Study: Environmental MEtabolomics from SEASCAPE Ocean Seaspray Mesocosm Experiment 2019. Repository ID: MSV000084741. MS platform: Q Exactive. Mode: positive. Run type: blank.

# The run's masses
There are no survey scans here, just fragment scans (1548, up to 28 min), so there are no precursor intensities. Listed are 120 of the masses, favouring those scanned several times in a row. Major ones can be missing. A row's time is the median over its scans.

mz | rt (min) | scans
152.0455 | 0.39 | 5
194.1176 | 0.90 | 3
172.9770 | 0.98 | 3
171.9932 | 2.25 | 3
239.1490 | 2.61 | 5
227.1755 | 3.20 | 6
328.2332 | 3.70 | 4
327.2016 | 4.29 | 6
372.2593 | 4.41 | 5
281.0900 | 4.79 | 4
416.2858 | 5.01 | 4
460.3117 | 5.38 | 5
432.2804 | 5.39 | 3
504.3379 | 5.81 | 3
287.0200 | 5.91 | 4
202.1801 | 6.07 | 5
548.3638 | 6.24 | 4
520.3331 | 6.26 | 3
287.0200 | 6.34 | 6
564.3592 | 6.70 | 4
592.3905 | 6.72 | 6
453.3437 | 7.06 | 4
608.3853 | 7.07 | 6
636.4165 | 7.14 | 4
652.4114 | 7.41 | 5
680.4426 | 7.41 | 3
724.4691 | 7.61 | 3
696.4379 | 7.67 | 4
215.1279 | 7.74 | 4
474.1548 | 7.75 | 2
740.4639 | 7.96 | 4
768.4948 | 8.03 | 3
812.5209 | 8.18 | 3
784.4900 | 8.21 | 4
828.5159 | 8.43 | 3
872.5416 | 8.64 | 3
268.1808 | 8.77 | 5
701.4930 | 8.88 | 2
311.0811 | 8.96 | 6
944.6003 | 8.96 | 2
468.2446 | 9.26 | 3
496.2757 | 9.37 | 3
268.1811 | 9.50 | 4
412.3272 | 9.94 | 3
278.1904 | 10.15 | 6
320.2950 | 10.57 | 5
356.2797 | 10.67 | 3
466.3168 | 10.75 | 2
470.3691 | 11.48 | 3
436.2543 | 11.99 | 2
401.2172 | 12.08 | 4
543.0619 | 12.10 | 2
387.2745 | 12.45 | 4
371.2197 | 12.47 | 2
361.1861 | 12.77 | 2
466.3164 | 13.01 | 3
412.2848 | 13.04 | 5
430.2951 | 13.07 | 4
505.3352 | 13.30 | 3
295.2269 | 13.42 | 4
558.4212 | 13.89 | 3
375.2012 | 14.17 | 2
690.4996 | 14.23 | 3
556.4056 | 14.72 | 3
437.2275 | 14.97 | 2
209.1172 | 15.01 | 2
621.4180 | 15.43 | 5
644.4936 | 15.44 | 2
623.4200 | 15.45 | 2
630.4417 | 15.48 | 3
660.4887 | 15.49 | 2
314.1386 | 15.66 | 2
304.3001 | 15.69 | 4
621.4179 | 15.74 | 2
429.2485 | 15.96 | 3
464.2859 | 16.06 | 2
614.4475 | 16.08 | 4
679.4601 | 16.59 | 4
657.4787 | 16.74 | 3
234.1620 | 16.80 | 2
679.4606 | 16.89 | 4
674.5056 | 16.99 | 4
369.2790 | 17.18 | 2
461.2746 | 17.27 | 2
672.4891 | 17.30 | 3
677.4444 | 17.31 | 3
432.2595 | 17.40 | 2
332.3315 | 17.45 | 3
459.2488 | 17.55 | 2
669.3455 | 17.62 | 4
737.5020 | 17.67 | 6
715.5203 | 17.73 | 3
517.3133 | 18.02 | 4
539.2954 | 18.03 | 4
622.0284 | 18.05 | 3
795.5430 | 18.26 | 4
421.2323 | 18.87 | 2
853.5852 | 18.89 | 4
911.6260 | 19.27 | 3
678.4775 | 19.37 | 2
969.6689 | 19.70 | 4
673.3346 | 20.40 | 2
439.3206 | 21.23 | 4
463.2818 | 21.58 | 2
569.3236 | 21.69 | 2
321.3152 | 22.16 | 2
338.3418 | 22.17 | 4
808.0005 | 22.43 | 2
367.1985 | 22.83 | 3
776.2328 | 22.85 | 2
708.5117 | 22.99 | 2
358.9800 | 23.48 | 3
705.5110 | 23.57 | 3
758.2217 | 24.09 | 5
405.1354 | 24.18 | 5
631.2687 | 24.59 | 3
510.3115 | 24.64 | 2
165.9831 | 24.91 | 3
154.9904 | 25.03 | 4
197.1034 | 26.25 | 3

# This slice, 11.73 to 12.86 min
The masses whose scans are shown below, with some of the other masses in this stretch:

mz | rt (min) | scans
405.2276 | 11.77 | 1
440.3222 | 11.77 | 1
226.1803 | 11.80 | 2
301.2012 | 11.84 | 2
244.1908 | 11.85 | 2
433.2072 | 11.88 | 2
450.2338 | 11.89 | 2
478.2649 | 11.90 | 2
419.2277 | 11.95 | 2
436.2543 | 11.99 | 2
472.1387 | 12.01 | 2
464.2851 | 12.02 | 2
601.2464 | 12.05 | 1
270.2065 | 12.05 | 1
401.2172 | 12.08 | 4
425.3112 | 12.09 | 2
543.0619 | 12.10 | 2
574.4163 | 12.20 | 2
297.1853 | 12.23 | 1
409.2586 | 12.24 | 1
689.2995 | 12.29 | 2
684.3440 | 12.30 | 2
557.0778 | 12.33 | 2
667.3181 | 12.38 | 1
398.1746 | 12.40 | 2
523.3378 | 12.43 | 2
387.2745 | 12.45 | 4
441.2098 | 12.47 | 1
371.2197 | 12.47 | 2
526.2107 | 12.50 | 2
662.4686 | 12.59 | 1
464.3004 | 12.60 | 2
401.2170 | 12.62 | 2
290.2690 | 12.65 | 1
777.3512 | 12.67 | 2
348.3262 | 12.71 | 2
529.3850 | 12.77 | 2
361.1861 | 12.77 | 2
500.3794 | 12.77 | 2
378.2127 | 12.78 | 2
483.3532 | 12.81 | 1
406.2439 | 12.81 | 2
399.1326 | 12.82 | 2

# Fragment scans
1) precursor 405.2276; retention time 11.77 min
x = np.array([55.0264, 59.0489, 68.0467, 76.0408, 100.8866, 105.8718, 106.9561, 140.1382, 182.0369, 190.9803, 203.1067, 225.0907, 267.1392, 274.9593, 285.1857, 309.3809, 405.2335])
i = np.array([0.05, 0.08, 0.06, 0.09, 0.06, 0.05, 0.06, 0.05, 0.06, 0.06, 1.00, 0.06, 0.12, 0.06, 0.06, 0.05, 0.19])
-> Tentative composition C23H33O6+. A better scan would help confirm this. Estimated probability 0.79.
Peaks: 285.1857 C19H25O2+; 203.1067 C13H15O2+; 59.0489 C3H7O+

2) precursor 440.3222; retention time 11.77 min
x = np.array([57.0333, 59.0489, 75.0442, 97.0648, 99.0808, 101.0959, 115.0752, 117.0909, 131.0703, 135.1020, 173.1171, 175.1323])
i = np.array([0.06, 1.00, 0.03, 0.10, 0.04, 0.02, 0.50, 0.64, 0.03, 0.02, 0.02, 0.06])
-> C21H46NO8+; most likely C21H42O8 as [M+NH4]+. No structure assigned. Estimated probability 0.99. Likely class: Organooxygen compounds.
Peaks: 175.1323 C9H19O3+; 117.0909 C6H13O2+; 115.0752 C6H11O2+; 97.0648 C6H9O+; 59.0489 C3H7O+; 57.0333 C3H5O+
Possible structures for C21H42O8 [M+NH4]+ (probability): 0.10 CC(O)COC(C)COC(C)COC(C)COC(C)COC(C)COCC1CO1 (in silico); 0.03 CC(=O)COC(C)COC(C)COC(C)COC(C)COC(C)COC(C)CO (in silico); 0.87 not listed

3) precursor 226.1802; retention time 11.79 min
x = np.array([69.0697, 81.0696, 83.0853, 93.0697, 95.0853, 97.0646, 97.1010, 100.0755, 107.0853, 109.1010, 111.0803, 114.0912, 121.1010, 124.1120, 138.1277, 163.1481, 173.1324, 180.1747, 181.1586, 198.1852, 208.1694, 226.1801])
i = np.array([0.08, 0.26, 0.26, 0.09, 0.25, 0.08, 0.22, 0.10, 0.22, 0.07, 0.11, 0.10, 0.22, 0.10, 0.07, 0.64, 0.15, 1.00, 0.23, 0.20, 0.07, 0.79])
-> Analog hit: Brassylic acid | O=C(O)CCCCCCCCCCCC(=O)O | [M+H-H2O]+ | delta -0.9840 | +HN -O. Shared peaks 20, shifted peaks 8. That gives C13H24NO2+. The formula is firmer than the structure.
Peaks: 226.1801 C13H24NO2+ (precursor); 208.1694 C13H22NO+ (loss of H2O); 181.1586 C12H21O+ (loss of CH3NO); 180.1747 C12H22N+ (loss of CH2O2); 173.1324 C13H17+ (loss of 2 H2O + NH3); 163.1481 C12H19+ (loss of CH5NO2); 138.1277 C9H16N+ (loss of C4H8O2); 124.1120 C8H14N+; 121.1010 C9H13+; 114.0912 C6H12NO+; 111.0803 C7H11O+; 109.1010 C8H13+; 107.0853 C8H11+; 100.0755 C5H10NO+; 97.1010 C7H13+; 97.0646 C6H9O+; 95.0853 C7H11+; 93.0697 C7H9+; 83.0853 C6H11+; 81.0696 C6H9+

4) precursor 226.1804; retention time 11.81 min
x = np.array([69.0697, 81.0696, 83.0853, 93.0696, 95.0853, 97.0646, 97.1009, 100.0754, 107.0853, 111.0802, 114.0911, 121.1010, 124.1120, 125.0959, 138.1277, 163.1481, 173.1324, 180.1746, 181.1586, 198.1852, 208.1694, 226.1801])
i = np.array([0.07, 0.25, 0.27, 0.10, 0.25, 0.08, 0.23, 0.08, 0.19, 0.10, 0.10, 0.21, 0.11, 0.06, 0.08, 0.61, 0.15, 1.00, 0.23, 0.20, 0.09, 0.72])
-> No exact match. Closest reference: Brassylic acid, O=C(O)CCCCCCCCCCCC(=O)O ([M+H-H2O]+ 227.1642), shifted by -0.9840 (+HN -O). 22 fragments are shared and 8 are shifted. Ion formula C13H24NO2+. The formula is firmer than the structure.
Peaks: 226.1801 C13H24NO2+ (precursor); 208.1694 C13H22NO+ (loss of H2O); 181.1586 C12H21O+ (loss of CH3NO); 180.1746 C12H22N+ (loss of CH2O2); 173.1324 C13H17+ (loss of 2 H2O + NH3); 163.1481 C12H19+ (loss of CH5NO2); 138.1277 C9H16N+ (loss of C4H8O2); 125.0959 C8H13O+; 124.1120 C8H14N+; 121.1010 C9H13+; 114.0911 C6H12NO+; 111.0802 C7H11O+; 107.0853 C8H11+; 100.0754 C5H10NO+; 97.1009 C7H13+; 97.0646 C6H9O+; 95.0853 C7H11+; 93.0696 C7H9+; 83.0853 C6H11+; 81.0696 C6H9+

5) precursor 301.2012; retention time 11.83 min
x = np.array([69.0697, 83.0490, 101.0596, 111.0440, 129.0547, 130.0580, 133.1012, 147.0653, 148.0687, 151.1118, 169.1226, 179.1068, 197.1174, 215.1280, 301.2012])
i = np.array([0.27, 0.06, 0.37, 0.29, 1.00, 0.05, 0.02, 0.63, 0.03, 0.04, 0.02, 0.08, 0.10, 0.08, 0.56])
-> Ion formula C16H29O5+; adduct and structure open. Estimated probability 0.98.
Peaks: 301.2012 C16H29O5+ (precursor); 215.1280 C11H19O4+ (loss of C5H10O); 197.1174 C11H17O3+; 147.0653 C6H11O4+; 129.0547 C6H9O3+; 111.0440 C6H7O2+; 101.0596 C5H9O2+; 83.0490 C5H7O+; 69.0697 C5H9+

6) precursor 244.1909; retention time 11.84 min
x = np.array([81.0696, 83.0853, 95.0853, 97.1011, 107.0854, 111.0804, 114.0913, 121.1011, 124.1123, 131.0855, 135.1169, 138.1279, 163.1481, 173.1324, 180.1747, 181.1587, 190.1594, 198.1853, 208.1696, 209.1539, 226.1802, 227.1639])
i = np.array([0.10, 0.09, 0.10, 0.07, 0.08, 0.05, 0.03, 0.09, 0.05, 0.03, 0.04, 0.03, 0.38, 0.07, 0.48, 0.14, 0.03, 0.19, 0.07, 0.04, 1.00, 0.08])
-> Ion formula C13H26NO3+; adduct and structure open. Estimated probability 1.00. Likely class: Fatty Acyls.
Peaks: 227.1639 C13H23O3+ (loss of NH3); 226.1802 C13H24NO2+ (loss of H2O); 209.1539 C13H21O2+ (loss of H2O + NH3); 208.1696 C13H22NO+ (loss of 2 H2O); 198.1853 C12H24NO+ (loss of CH2O2); 181.1587 C12H21O+ (loss of CH5NO2); 180.1747 C12H22N+ (loss of CH2O2 + H2O); 173.1324 C13H17+; 163.1481 C12H19+; 124.1123 C8H14N+; 121.1011 C9H13+; 111.0804 C7H11O+; 107.0854 C8H11+; 97.1011 C7H13+; 95.0853 C7H11+; 83.0853 C6H11+; 81.0696 C6H9+

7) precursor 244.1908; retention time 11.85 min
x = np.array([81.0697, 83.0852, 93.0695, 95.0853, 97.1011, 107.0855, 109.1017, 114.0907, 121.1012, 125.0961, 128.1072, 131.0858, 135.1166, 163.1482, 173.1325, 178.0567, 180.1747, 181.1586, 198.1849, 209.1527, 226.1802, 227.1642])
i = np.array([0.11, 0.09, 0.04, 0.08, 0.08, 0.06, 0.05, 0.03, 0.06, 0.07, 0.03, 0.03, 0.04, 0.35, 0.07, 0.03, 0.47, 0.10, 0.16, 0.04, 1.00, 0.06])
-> C13H26NO3+; most likely C13H25NO3 as [M+H]+. No structure assigned. Estimated probability 0.96. Likely class: Fatty Acyls.
Peaks: 227.1642 C13H23O3+ (loss of NH3); 226.1802 C13H24NO2+ (loss of H2O); 209.1527 C13H21O2+ (loss of H2O + NH3); 198.1849 C12H24NO+ (loss of CH2O2); 181.1586 C12H21O+ (loss of CH5NO2); 180.1747 C12H22N+ (loss of CH2O2 + H2O); 173.1325 C13H17+; 163.1482 C12H19+; 135.1166 C10H15+; 125.0961 C8H13O+; 121.1012 C9H13+; 109.1017 C8H13+; 107.0855 C8H11+; 97.1011 C7H13+; 95.0853 C7H11+; 83.0852 C6H11+; 81.0697 C6H9+
Possible structures for C13H25NO3 [M+H]+ (probability): 0.21 13-amino-13-oxotridecanoic acid, NC(=O)CCCCCCCCCCCC(=O)O (in silico); 0.79 not listed

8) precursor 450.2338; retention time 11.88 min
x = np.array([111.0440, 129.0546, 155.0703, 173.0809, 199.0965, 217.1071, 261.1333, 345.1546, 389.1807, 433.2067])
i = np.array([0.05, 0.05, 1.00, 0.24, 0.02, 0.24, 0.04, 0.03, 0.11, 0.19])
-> [M+NH4]+ of C20H32O10, probably 1,4,7,14,17,20-hexaoxacyclohexacosane-8,13,21,26-tetrone, O=C1CCCCC(=O)OCCOCCOC(=O)CCCCC(=O)OCCOCCO1. Estimated probability 0.72. Likely class: Carboxylic acids and derivatives.
Peaks: 433.2067 C20H33O10+ (loss of NH3); 389.1807 C18H29O9+ (loss of C2H7NO); 261.1333 C12H21O6+; 217.1071 C10H17O5+; 173.0809 C8H13O4+; 155.0703 C8H11O3+; 129.0546 C6H9O3+; 111.0440 C6H7O2+
Possible structures for C20H32O10 [M+NH4]+ (probability): 0.72 1,4,7,14,17,20-hexaoxacyclohexacosane-8,13,21,26-tetrone, O=C1CCCCC(=O)OCCOCCOC(=O)CCCCC(=O)OCCOCCO1; 0.28 not listed

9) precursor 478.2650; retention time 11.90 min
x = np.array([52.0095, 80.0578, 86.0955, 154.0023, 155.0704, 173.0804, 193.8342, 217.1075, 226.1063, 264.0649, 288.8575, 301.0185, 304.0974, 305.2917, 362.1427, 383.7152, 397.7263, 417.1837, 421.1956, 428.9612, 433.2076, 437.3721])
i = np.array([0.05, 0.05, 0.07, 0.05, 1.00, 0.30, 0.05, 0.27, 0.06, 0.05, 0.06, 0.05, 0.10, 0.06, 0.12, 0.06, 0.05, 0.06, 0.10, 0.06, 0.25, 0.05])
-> Precursor loses C2H7N to 433.2076. By mass alone: 155.0704 C8H11O3+. Tentative formulas, best first: C22H40NO10+, score 0.42. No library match.

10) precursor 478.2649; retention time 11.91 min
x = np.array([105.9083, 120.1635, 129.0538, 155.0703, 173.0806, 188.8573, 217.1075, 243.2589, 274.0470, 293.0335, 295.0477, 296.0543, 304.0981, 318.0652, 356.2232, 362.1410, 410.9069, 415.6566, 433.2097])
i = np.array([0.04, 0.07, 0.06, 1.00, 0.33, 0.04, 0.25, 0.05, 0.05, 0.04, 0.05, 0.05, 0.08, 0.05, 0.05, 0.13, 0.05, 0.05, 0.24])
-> Tentative composition C22H40NO10+. Estimated probability 0.61.
Peaks: 217.1075 C10H17O5+; 173.0806 C8H13O4+; 155.0703 C8H11O3+; 129.0538 C6H9O3+

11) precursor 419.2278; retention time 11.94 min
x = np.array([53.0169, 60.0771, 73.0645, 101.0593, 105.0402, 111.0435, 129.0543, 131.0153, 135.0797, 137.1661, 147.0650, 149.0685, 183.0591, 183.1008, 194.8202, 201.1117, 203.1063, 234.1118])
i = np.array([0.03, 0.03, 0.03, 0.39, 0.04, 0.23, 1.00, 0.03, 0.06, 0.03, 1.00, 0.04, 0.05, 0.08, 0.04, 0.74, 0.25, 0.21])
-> [M+H]+ of C20H34O9; best candidate, uncertain: (AA-BD)2 linear, O=C(O)CCCCC(=O)OCCCCOC(=O)CCCCC(=O)OCCCCO. Estimated probability 0.59. Likely class: Hydroxy acids and derivatives.
Peaks: 203.1063 C13H15O2+; 201.1117 C10H17O4+; 183.1008 C10H15O3+; 147.0650 C6H11O4+; 135.0797 C9H11O+; 129.0543 C6H9O3+; 111.0435 C6H7O2+; 101.0593 C5H9O2+
Possible structures for C20H34O9 [M+H]+ (probability): 0.59 (AA-BD)2 linear, O=C(O)CCCCC(=O)OCCCCOC(=O)CCCCC(=O)OCCCCO; 0.41 not listed

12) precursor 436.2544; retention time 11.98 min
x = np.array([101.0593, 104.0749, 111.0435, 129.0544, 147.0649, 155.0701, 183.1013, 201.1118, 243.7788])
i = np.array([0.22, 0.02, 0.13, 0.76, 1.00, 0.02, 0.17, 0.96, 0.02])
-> Comes out with scan 11, and together they fit one molecule, C20H34O9, as [M+H]+ there and [M+NH4]+ here. [M+NH4]+ of C20H34O9, probably (AA-BD)2 linear, O=C(O)CCCCC(=O)OCCCCOC(=O)CCCCC(=O)OCCCCO. Estimated probability 0.81. Likely class: Hydroxy acids and derivatives.
Peaks: 201.1118 C10H17O4+; 183.1013 C10H15O3+; 147.0649 C6H11O4+ (piece *OC(=O)CCCCC(=O)O); 129.0544 C6H9O3+; 111.0435 C6H7O2+; 101.0593 C5H9O2+ (piece *CCCCC(=O)O)
Possible structures for C20H34O9 [M+NH4]+ (probability): 0.81 (AA-BD)2 linear, O=C(O)CCCCC(=O)OCCCCOC(=O)CCCCC(=O)OCCCCO; 0.19 not listed

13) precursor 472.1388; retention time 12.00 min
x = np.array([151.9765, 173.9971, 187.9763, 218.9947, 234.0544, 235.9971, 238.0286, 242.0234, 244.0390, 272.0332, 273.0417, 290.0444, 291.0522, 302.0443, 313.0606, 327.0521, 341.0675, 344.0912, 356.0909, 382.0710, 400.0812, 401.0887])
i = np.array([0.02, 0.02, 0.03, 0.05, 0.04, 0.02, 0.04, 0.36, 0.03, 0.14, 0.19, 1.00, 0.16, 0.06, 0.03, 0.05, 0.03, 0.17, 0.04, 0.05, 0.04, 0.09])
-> Tentative formulas, best first: C27H22NO7+, score 0.85; C19H26N3O9S+, score 0.08. Under C27H22NO7+: fragments: 382.0710 C23H12NO5+, 356.0909 C22H14NO4+, 344.0912 C21H14NO4+, 234.0544 C15H8NO2+. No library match.

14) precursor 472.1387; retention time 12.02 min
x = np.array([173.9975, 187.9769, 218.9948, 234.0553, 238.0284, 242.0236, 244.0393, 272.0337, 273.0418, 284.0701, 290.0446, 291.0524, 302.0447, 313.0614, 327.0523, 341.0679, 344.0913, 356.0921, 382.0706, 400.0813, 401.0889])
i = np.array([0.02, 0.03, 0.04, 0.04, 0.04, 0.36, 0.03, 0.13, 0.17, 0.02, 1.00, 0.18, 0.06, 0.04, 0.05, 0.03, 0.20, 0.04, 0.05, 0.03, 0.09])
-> Tentative formulas, best first: C19H26N3O9S+, score 0.51. If right, neutral C19H25N3O9S, [M+H]+. Under C19H26N3O9S+: peaks explained: 401.0889 C17H21O9S+, 382.0706 C15H16N3O7S+, 344.0913 C13H18N3O6S+, 327.0523 C14H15O7S+, 302.0447 C10H12N3O6S+, 273.0418 C11H13O6S+, 272.0337 C9H10N3O5S+, 234.0553 C15H8NO2+, 218.9948 C7H7O6S+. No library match.

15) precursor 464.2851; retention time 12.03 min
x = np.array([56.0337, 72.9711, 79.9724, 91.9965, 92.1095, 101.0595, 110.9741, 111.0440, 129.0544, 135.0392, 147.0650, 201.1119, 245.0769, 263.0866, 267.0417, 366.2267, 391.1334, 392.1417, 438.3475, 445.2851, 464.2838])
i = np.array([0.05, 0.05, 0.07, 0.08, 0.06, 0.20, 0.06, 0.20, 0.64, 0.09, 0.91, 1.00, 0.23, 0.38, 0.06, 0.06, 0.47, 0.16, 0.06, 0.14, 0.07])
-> Tentative composition C22H42NO9+. This spectrum alone may not be enough to confirm it. Estimated probability 0.61.
Peaks: 464.2838 C22H42NO9+ (precursor); 366.2267 C20H32NO5+; 201.1119 C10H17O4+; 147.0650 C6H11O4+; 129.0544 C6H9O3+; 111.0440 C6H7O2+; 101.0595 C5H9O2+

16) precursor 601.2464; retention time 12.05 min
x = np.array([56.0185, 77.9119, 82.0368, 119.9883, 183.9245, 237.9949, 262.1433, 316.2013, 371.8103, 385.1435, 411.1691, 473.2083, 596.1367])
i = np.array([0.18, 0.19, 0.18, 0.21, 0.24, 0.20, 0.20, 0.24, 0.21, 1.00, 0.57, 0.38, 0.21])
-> Ion formula C26H42NaO14+; adduct and structure open. A better scan would help confirm this.

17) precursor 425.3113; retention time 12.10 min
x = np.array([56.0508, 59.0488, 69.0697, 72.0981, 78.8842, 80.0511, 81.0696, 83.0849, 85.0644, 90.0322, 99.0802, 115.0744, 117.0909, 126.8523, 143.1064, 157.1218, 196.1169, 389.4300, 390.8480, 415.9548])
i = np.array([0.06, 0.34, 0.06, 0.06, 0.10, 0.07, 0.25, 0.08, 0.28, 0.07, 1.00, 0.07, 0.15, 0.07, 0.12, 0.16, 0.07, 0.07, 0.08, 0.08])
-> [M+H]+ of C21H44O8; a weak lead is PPG (7), CC(O)COC(C)COC(C)COC(C)COC(C)COC(C)COC(C)CO or something close to it. Estimated probability 0.54. Likely class: Organooxygen compounds.
Peaks: 157.1218 C9H17O2+; 143.1064 C8H15O2+; 117.0909 C6H13O2+; 115.0744 C6H11O2+; 99.0802 C6H11O+; 85.0644 C5H9O+; 83.0849 C6H11+; 81.0696 C6H9+; 69.0697 C5H9+; 59.0488 C3H7O+

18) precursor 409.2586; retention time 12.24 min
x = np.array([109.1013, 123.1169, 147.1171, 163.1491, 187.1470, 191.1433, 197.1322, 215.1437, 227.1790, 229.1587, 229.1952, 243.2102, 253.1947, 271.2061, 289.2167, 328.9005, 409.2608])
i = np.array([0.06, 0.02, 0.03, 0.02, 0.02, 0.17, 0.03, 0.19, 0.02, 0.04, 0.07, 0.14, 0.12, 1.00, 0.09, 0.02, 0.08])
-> Tentative composition C23H37O6+. Estimated probability 0.85.
Peaks: 409.2608 C23H37O6+ (precursor); 289.2167 C19H29O2+; 271.2061 C19H27O+; 243.2102 C18H27+; 229.1952 C17H25+; 229.1587 C16H21O+; 215.1437 C15H19O+; 191.1433 C13H19O+; 109.1013 C8H13+

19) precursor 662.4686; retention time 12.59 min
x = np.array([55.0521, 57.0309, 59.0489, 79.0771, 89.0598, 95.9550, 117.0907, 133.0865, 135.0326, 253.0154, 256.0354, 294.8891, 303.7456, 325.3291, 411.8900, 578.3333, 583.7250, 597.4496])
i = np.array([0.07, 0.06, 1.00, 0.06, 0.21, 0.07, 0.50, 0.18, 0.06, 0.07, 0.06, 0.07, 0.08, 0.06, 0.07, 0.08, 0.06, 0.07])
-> By mass alone: 117.0907 C6H13O2+, 89.0598 C4H9O2+, 59.0489 C3H7O+. Commonly read as 89.0598 (polyethylene glycol unit), though other structures fit. No confident formula. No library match.

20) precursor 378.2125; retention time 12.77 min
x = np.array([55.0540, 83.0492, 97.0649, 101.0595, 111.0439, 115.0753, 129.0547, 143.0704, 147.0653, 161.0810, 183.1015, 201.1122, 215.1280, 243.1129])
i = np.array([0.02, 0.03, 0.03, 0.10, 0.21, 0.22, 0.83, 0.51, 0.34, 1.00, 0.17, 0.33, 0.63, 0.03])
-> C17H32NO8+; most likely C17H28O8 as [M+NH4]+. No structure assigned. Estimated probability 0.99. Likely class: Carboxylic acids and derivatives.
Peaks: 215.1280 C11H19O4+; 201.1122 C10H17O4+; 183.1015 C10H15O3+; 161.0810 C7H13O4+; 147.0653 C6H11O4+; 143.0704 C7H11O3+; 129.0547 C6H9O3+; 115.0753 C6H11O2+; 111.0439 C6H7O2+; 101.0595 C5H9O2+
Possible structures for C17H28O8 [M+NH4]+ (probability): 0.07 COC(=O)CCCCC(=O)OCCCCOC(=O)CCCCC(=O)O (in silico); 0.04 O=C(O)CCCCCC(=O)OCCCCOC(=O)CCCCC(=O)O (in silico); 0.89 not listed

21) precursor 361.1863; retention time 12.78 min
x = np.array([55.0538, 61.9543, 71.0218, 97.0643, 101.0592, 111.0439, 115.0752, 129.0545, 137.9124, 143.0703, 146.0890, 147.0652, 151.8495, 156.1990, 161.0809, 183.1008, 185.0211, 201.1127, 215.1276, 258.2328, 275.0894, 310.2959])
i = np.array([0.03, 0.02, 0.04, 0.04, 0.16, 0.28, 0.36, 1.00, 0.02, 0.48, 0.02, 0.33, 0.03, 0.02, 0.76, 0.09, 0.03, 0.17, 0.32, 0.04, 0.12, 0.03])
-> Appears at about the same time as scan 20, and together they fit one molecule, C17H28O8, as [M+NH4]+ there and [M+H]+ here. That would make the ion C17H29O8+.
Peaks: 215.1276 C11H19O4+; 201.1127 C10H17O4+; 183.1008 C10H15O3+; 161.0809 C7H13O4+; 147.0652 C6H11O4+; 143.0703 C7H11O3+; 129.0545 C6H9O3+; 115.0752 C6H11O2+; 111.0439 C6H7O2+; 101.0592 C5H9O2+

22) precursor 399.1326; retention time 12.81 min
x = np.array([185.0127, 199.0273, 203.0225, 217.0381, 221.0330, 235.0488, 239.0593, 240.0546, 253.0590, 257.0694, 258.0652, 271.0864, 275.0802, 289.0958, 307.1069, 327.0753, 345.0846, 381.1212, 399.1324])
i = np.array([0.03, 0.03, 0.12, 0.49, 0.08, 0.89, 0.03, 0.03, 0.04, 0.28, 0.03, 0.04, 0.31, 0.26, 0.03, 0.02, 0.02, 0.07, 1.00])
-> Reads as metal adduct ion. Estimated probability 0.70.

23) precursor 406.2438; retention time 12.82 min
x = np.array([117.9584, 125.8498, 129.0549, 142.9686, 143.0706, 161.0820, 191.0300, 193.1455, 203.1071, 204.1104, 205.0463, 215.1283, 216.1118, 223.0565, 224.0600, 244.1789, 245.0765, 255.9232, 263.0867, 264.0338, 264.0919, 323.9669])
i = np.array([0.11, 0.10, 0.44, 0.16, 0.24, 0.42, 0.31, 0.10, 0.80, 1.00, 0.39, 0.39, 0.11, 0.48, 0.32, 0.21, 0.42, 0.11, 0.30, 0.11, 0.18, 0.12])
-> By mass alone: 161.0820 C8H9N4+, 143.0706 C7H11O3+, 129.0549 C6H9O3+. No confident formula. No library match.

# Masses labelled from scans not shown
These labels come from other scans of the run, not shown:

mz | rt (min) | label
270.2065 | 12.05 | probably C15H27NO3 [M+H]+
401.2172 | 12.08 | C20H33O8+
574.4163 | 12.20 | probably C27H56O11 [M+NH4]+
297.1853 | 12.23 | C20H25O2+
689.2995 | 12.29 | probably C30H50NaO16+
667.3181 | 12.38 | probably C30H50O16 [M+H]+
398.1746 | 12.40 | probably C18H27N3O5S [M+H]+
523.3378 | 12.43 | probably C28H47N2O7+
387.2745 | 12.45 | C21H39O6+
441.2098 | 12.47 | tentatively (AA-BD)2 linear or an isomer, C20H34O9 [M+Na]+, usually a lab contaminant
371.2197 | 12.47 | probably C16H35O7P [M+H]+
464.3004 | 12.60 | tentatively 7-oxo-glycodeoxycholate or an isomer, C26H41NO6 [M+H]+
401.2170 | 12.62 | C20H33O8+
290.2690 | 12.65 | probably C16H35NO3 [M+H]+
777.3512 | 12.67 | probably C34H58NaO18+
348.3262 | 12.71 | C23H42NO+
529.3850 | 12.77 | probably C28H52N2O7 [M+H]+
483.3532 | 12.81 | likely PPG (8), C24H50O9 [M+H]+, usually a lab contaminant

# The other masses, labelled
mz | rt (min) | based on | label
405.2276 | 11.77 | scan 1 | tentatively C23H33O6+
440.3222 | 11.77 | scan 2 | probably C21H42O8 [M+NH4]+
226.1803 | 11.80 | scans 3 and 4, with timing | probably [M+H-H2O]+ of the molecule that gives 244.1908 (C13H25NO3)
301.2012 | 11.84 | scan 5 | C16H29O5+
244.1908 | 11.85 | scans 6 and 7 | probably C13H25NO3 [M+H]+
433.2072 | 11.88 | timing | probably [M+H]+ of the molecule that gives 450.2338 (C20H32O10), usually a lab contaminant
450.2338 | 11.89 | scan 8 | likely 1,4,7,14,17,20-hexaoxacyclohexacosane-8,13,21,26-tetrone, C20H32O10 [M+NH4]+, usually a lab contaminant
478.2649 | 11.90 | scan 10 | tentatively C22H40NO10+
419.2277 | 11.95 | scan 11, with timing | probably [M+H]+ of the molecule that gives 436.2543 (likely (AA-BD)2 linear), usually a lab contaminant
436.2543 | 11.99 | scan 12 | likely (AA-BD)2 linear, C20H34O9 [M+NH4]+, usually a lab contaminant
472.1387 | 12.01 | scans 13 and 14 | not assigned
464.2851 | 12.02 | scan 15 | tentatively C22H42NO9+
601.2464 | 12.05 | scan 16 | probably C26H42NaO14+
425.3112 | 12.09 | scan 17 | tentatively PPG (7) or an isomer, C21H44O8 [M+H]+, usually a lab contaminant
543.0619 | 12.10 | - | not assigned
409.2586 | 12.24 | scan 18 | tentatively C23H37O6+
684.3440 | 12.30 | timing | probably [M+NH4]+ of the molecule that gives 667.3181 (C30H50O16)
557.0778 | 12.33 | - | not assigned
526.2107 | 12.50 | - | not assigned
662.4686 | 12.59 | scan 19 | not assigned
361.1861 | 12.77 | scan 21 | probably C17H28O8 [M+H]+
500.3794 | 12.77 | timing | probably [M+NH4]+ of the molecule that gives 483.3532 (likely PPG (8)), usually a lab contaminant
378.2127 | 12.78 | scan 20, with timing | probably [M+NH4]+ of the molecule that gives 361.1861 (C17H28O8)
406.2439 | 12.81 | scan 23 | not assigned
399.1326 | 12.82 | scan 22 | probably a metal adduct ion

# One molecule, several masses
- At 11.85 min, 2 masses probably come from one molecule, C13H25NO3: 244.1908 [M+H]+ and 226.1803 [M+H-H2O]+.
- At 11.89 min, 2 masses probably come from one molecule, likely 1,4,7,14,17,20-hexaoxacyclohexacosane-8,13,21,26-tetrone (C20H32O10), usually a lab contaminant: 450.2338 [M+NH4]+ and 433.2072 [M+H]+.
- At 11.99 min, 2 masses probably come from one molecule, likely (AA-BD)2 linear (C20H34O9), usually a lab contaminant: 436.2543 [M+NH4]+ and 419.2277 [M+H]+.
- At 12.38 min, 2 masses probably come from one molecule, C30H50O16: 667.3181 [M+H]+ and 684.3440 [M+NH4]+.
- At 12.77 min, 2 masses probably come from one molecule, C17H28O8: 361.1861 [M+H]+ and 378.2127 [M+NH4]+.
- At 12.81 min, 2 masses probably come from one molecule, likely PPG (8) (C24H50O9), usually a lab contaminant: 483.3532 [M+H]+ and 500.3794 [M+NH4]+.